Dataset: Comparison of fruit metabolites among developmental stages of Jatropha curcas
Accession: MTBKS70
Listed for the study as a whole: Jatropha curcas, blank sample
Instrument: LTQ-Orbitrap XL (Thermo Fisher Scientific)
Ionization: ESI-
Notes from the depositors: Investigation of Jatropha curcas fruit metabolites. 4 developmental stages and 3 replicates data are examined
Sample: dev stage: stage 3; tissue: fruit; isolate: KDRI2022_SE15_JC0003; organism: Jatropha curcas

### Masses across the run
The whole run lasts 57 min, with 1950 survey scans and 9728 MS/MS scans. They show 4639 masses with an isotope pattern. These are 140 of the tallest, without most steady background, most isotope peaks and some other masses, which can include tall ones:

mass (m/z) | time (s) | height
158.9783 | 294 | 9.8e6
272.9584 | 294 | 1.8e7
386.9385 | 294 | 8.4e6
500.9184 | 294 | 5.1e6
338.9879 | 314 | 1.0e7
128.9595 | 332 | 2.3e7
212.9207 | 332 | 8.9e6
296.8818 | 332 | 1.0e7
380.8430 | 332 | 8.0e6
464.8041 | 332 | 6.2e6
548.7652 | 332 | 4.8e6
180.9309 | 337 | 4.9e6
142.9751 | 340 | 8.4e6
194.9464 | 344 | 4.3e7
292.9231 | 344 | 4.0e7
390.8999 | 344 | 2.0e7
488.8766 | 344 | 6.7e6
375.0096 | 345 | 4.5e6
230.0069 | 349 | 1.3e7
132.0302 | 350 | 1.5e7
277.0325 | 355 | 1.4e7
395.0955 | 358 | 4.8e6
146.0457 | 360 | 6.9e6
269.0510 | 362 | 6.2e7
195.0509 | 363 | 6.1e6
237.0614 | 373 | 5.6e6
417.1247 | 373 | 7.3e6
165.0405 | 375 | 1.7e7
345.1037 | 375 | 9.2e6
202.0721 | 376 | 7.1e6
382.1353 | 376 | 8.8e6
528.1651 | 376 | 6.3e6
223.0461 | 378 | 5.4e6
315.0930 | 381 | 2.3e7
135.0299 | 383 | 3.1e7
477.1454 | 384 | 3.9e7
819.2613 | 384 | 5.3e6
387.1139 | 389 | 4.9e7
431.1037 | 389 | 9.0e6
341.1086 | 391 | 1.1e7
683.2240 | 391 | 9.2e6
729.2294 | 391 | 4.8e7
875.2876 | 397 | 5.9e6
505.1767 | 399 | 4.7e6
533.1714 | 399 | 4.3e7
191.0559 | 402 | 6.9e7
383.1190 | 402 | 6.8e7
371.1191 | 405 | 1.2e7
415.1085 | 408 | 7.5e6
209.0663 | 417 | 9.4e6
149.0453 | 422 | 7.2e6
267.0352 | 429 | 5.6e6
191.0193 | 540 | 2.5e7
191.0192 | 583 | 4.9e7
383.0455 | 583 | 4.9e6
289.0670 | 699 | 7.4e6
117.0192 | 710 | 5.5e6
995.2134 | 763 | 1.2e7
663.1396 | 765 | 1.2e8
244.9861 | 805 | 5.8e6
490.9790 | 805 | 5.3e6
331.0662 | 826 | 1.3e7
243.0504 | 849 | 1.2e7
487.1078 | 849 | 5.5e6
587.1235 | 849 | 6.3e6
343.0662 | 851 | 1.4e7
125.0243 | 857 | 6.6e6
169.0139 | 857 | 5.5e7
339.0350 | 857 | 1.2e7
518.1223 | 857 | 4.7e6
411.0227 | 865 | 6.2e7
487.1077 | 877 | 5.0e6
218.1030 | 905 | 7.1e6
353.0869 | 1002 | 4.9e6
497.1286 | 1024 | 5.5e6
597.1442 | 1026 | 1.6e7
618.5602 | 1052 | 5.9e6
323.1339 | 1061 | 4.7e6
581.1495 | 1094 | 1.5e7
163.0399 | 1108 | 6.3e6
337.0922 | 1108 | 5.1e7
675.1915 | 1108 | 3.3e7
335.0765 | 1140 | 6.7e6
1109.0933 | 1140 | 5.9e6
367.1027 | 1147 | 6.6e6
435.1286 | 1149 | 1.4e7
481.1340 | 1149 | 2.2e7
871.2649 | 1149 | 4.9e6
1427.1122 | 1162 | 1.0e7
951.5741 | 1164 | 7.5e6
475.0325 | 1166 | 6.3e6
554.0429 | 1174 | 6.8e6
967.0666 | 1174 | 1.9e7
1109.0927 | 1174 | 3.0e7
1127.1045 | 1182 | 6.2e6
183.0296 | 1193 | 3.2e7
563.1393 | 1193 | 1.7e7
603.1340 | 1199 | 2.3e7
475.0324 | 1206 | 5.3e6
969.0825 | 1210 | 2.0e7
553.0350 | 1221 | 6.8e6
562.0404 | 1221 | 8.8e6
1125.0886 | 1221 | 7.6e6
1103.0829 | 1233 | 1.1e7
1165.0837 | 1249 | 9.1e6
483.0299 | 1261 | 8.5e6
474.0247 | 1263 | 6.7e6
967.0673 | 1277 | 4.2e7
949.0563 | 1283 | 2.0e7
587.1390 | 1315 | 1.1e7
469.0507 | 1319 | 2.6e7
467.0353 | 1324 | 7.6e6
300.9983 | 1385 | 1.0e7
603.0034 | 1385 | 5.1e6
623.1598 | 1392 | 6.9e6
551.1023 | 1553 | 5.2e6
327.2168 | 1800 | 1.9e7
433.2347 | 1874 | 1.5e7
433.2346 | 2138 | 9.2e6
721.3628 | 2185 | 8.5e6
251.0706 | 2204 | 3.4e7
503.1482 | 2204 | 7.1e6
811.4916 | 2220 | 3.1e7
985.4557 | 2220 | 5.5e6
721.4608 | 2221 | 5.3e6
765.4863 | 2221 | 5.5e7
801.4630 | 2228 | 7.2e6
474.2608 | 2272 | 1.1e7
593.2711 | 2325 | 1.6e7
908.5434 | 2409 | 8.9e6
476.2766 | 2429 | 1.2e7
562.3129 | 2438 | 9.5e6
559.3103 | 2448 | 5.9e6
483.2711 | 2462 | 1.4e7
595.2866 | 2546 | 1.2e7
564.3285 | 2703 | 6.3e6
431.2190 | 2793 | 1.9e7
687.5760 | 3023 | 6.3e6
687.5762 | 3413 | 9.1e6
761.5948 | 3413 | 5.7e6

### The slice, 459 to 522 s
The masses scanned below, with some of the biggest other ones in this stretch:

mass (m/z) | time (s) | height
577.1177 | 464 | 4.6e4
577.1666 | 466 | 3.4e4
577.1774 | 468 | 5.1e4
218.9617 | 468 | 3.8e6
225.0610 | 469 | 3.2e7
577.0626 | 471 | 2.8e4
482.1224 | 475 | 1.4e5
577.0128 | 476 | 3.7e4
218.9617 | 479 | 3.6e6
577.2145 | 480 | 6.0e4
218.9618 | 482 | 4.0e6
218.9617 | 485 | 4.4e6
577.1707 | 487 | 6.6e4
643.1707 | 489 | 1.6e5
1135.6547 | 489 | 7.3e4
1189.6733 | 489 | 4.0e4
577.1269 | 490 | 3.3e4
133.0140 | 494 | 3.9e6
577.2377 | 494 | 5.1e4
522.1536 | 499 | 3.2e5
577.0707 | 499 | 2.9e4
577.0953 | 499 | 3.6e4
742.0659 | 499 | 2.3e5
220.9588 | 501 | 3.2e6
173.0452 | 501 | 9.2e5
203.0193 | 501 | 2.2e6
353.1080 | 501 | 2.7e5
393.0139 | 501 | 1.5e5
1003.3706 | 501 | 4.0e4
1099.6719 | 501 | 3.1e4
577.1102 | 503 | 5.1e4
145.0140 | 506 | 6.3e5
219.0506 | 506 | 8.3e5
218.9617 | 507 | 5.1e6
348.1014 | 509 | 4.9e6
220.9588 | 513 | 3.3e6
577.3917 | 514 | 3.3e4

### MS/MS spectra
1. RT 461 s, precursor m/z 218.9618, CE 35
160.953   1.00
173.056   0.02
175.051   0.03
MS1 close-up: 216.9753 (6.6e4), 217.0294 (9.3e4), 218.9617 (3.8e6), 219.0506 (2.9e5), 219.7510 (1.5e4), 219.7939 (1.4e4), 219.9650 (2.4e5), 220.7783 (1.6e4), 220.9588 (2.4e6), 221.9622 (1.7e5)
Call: The ion is C8H5Cl2O3-. A better scan would help confirm this. Much of the strong signal is not assigned to this ion.

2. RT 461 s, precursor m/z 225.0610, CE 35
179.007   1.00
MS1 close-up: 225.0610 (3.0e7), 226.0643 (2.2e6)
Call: Best ion formula, uncertain: C7H13O8-. This ion alone may not settle the call. Much of the strong signal is not assigned to this ion.

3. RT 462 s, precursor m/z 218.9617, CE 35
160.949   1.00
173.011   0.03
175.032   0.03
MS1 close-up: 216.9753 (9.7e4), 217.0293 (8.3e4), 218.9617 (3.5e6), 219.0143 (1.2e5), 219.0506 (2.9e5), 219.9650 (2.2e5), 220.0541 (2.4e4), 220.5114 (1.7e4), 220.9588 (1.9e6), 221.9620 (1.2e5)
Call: Best ion formula, uncertain: C8H5Cl2O3-. A better scan would help confirm this. Much of the strong signal is not assigned to this ion.

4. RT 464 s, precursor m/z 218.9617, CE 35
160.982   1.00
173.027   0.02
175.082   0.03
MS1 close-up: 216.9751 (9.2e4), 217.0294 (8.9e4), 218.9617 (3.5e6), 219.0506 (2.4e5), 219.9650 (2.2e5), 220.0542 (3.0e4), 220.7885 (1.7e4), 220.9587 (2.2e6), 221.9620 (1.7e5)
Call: Best ion formula, uncertain: C8H5Cl2O3-. A better scan would help confirm this. Much of the strong signal is not assigned to this ion.

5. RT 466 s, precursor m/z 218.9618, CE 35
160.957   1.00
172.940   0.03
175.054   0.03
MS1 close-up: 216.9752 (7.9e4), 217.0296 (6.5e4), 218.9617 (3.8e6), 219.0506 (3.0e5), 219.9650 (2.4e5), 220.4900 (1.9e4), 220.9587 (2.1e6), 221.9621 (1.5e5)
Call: The ion is C8H5Cl2O3-. A better scan would help confirm this.
Fragment ions:
160.957: C6H3Cl2O- (loss of C2H2O2)

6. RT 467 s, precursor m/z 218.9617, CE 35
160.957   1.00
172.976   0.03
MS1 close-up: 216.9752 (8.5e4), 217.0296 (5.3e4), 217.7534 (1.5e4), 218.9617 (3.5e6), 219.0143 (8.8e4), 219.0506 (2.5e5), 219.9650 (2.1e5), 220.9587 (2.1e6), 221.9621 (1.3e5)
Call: The ion is C8H5Cl2O3-. Class: Benzene and substituted derivatives. A better scan would help confirm this.
Fragment ions:
160.957: C6H3Cl2O- (loss of C2H2O2)

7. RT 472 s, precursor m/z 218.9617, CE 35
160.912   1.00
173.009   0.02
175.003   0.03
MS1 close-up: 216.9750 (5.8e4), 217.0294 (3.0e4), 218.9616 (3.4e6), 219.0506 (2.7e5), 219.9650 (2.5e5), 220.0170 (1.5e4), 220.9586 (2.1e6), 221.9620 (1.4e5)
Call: The ion is C8H5Cl2O3-. A better scan would help confirm this. Much of the strong signal is not assigned to this ion.

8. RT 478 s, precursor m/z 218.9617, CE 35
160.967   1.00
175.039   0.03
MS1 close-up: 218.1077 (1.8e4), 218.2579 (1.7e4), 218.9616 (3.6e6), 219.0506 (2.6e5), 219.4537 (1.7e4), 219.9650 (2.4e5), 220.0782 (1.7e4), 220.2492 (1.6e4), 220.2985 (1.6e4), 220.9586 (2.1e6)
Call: Best ion formula, uncertain: C8H5Cl2O3-. A better scan would help confirm this. Much of the strong signal is not assigned to this ion.

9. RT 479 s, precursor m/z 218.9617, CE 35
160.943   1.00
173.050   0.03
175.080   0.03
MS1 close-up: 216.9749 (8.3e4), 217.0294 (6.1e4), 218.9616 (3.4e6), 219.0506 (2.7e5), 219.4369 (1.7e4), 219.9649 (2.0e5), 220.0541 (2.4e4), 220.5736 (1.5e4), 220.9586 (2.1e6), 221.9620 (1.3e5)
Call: Best ion formula, uncertain: C8H5Cl2O3-. A better scan would help confirm this. Much of the strong signal is not assigned to this ion.

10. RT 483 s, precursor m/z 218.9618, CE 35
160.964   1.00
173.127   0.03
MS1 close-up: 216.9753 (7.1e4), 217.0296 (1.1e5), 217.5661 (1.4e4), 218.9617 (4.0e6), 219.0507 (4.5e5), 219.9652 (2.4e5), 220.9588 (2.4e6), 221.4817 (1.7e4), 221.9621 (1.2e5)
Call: The ion is C8H5Cl2O3-. A better scan would help confirm this. Much of the strong signal is not assigned to this ion.

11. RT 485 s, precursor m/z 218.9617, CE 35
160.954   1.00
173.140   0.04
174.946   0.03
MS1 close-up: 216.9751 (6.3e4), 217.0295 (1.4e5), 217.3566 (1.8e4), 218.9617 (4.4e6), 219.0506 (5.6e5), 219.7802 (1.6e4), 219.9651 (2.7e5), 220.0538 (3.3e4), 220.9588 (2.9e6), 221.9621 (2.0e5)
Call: The ion is C8H5Cl2O3-. A better scan would help confirm this. Much of the strong signal is not assigned to this ion.

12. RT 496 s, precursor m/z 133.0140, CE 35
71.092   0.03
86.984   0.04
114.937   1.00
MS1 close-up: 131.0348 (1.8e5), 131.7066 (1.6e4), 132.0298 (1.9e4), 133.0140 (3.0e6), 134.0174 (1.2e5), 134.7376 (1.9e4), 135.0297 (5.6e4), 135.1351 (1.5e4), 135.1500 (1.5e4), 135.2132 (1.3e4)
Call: Best ion formula, uncertain: C4H5O5-. Much of the strong signal is not assigned to this ion.

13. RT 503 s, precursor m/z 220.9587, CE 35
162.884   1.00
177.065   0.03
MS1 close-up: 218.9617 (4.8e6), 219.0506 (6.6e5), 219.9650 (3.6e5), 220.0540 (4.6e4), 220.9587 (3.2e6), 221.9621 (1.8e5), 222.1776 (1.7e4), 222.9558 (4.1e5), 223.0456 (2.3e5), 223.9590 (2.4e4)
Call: Best ion formula, uncertain: C8H5Cl2O3-. The selected precursor is its M+2 isotope peak.

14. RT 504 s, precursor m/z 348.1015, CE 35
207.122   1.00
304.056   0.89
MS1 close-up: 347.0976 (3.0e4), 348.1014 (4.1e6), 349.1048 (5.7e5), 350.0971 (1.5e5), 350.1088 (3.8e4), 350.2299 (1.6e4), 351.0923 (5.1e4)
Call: Best ion formula, uncertain: C16H18N3O4S-. A better scan would help confirm this. Much of the strong signal is not assigned to this ion.

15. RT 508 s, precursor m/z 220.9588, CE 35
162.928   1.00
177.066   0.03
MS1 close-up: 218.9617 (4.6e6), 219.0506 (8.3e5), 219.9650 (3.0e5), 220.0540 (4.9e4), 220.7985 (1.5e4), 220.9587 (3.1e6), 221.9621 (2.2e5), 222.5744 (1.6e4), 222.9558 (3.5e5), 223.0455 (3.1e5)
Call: Best ion formula, uncertain: C8H5Cl2O3-. The selected precursor is its M+2 isotope peak.

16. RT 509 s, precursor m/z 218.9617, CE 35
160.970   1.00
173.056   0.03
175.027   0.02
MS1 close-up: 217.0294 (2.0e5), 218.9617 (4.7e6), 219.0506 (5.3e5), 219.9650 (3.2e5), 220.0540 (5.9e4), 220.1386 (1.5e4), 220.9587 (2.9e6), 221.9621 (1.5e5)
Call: The ion is C8H5Cl2O3-. A better scan would help confirm this. Much of the strong signal is not assigned to this ion.

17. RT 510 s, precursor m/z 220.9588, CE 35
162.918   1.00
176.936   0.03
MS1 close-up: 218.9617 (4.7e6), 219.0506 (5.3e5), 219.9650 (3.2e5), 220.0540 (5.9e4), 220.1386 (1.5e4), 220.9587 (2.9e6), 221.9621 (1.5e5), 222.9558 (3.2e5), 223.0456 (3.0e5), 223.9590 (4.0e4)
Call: Best ion formula, uncertain: C8H5Cl2O3-. The selected precursor is its M+2 isotope peak.

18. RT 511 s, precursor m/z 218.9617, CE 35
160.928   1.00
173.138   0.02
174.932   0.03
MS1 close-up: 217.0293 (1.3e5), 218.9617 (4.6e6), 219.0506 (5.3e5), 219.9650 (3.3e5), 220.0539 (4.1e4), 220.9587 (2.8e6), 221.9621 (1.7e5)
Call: The ion is C8H5Cl2O3-. A better scan would help confirm this. Much of the strong signal is not assigned to this ion.

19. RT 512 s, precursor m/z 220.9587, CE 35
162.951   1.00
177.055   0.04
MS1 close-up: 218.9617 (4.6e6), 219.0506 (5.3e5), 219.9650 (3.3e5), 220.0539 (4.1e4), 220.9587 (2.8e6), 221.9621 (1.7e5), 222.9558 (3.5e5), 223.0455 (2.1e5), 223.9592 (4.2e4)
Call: Best ion formula, uncertain: C8H5Cl2O3-. The selected precursor is its M+2 isotope peak.

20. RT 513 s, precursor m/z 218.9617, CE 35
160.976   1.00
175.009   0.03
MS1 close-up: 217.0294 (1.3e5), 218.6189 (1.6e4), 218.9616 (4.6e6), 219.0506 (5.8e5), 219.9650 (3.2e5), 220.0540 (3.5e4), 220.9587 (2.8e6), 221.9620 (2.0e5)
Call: Best ion formula, uncertain: C8H5Cl2O3-. A better scan would help confirm this. Much of the strong signal is not assigned to this ion.

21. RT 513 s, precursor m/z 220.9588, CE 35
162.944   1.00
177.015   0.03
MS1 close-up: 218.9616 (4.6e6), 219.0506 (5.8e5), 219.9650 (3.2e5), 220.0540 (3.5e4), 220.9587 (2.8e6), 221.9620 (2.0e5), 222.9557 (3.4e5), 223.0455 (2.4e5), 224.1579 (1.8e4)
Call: Best ion formula, uncertain: C8H5Cl2O3-. The selected precursor is its M+2 isotope peak.

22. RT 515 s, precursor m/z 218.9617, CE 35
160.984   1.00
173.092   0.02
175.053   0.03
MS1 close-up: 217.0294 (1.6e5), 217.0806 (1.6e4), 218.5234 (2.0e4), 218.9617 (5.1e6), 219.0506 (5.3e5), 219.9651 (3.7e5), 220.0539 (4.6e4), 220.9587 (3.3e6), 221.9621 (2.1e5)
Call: Best ion formula, uncertain: C8H5Cl2O3-. A better scan would help confirm this. Much of the strong signal is not assigned to this ion.

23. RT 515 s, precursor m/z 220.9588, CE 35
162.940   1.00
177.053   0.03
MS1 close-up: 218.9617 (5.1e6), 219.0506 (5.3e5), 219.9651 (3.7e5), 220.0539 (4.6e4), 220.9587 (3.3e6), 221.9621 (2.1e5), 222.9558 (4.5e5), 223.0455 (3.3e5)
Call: Best ion formula, uncertain: C8H5Cl2O3-. The selected precursor is its M+2 isotope peak.

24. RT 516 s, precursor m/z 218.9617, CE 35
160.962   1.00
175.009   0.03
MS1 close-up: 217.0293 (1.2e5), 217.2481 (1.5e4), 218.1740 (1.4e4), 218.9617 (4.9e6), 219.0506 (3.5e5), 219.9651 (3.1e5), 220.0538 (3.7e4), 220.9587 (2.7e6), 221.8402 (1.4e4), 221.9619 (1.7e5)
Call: The ion is C8H5Cl2O3-. A better scan would help confirm this. Much of the strong signal is not assigned to this ion.

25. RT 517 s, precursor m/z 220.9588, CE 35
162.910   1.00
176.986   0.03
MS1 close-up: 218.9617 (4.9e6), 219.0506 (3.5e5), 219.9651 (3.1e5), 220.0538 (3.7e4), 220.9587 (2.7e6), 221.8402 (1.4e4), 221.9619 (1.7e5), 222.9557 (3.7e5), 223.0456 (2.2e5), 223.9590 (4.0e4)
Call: The ion is C8H5Cl2O3-. The selected precursor is its M+2 isotope peak.

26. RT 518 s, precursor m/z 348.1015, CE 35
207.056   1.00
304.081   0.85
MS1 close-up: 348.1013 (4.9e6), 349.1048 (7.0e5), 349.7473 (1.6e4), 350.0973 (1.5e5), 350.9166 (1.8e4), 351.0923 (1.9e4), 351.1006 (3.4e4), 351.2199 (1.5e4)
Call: Tentatively Ampicillin, CC1(C)SC2C(NC(=O)C(N)c3ccccc3)C(=O)N2C1C(=O)O or a related isomer (C16H19N3O4S, [M-H]-).
Possible structures for C16H19N3O4S [M-H]- (probability):
Ampicillin, CC1(C)SC2C(NC(=O)C(N)c3ccccc3)C(=O)N2C1C(=O)O, p=32%
Penicillin T, CC1(C)SC2C(NC(=O)Cc3ccc(N)cc3)C(=O)N2C1C(=O)O, p=5%
other, p=63%
Fragment ions:
207.056: C13H7N2O-

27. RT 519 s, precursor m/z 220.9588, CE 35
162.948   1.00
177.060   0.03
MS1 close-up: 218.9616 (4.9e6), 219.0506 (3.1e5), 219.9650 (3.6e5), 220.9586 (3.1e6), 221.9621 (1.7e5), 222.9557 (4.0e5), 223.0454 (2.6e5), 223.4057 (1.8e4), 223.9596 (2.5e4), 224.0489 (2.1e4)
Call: The ion is C8H5Cl2O3-. The selected precursor is its M+2 isotope peak.

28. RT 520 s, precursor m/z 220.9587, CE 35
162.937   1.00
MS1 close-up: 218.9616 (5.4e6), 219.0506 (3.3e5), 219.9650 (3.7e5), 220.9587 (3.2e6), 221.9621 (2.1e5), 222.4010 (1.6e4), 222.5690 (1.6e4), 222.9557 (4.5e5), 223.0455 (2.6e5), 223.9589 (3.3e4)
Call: [M-H]- of C8H6Cl2O3; best candidate, uncertain: 2,4-Dichlorophenoxyacetic acid, O=C(O)COc1ccc(Cl)cc1Cl. Class: Benzene and substituted derivatives. The selected precursor is its M+2 isotope peak.

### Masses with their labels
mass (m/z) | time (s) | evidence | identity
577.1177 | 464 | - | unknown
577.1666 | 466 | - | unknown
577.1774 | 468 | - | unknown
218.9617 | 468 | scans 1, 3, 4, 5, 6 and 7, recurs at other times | probably C8H5Cl2O3- (the spectrum may be mixed) (perhaps background, or a peak's tail)
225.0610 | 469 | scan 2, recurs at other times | tentatively C7H13O8- (the spectrum may be mixed) (perhaps background, or a peak's tail)
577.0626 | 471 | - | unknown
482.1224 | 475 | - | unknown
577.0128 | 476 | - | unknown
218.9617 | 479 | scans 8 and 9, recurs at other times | tentatively C8H5Cl2O3- (the spectrum may be mixed) (perhaps background, or a peak's tail)
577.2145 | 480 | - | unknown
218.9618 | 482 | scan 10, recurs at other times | probably C8H5Cl2O3- (the spectrum may be mixed) (perhaps background, or a peak's tail)
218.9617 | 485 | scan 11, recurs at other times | probably C8H5Cl2O3- (the spectrum may be mixed) (perhaps background, or a peak's tail)
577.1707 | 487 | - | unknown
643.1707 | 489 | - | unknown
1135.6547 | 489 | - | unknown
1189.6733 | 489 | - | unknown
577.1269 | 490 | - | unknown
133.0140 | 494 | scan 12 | tentatively C4H5O5- (the spectrum may be mixed)
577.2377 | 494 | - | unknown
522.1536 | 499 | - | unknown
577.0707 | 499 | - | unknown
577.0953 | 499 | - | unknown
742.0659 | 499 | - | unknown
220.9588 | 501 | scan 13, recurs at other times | perhaps an isotope peak of C8H5Cl2O3- (perhaps background, or a peak's tail)
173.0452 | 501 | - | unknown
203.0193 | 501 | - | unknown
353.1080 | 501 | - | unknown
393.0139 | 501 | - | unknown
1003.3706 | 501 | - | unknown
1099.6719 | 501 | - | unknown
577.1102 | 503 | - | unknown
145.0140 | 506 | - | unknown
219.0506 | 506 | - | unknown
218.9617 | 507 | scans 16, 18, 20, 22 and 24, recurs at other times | probably C8H5Cl2O3- (the spectrum may be mixed) (perhaps background, or a peak's tail)
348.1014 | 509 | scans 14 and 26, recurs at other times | tentatively Ampicillin or an isomer, C16H19N3O4S [M-H]- (perhaps background, or a peak's tail)
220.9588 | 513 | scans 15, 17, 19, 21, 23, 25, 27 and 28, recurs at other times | perhaps an isotope peak of C8H5Cl2O3- (perhaps background, or a peak's tail)
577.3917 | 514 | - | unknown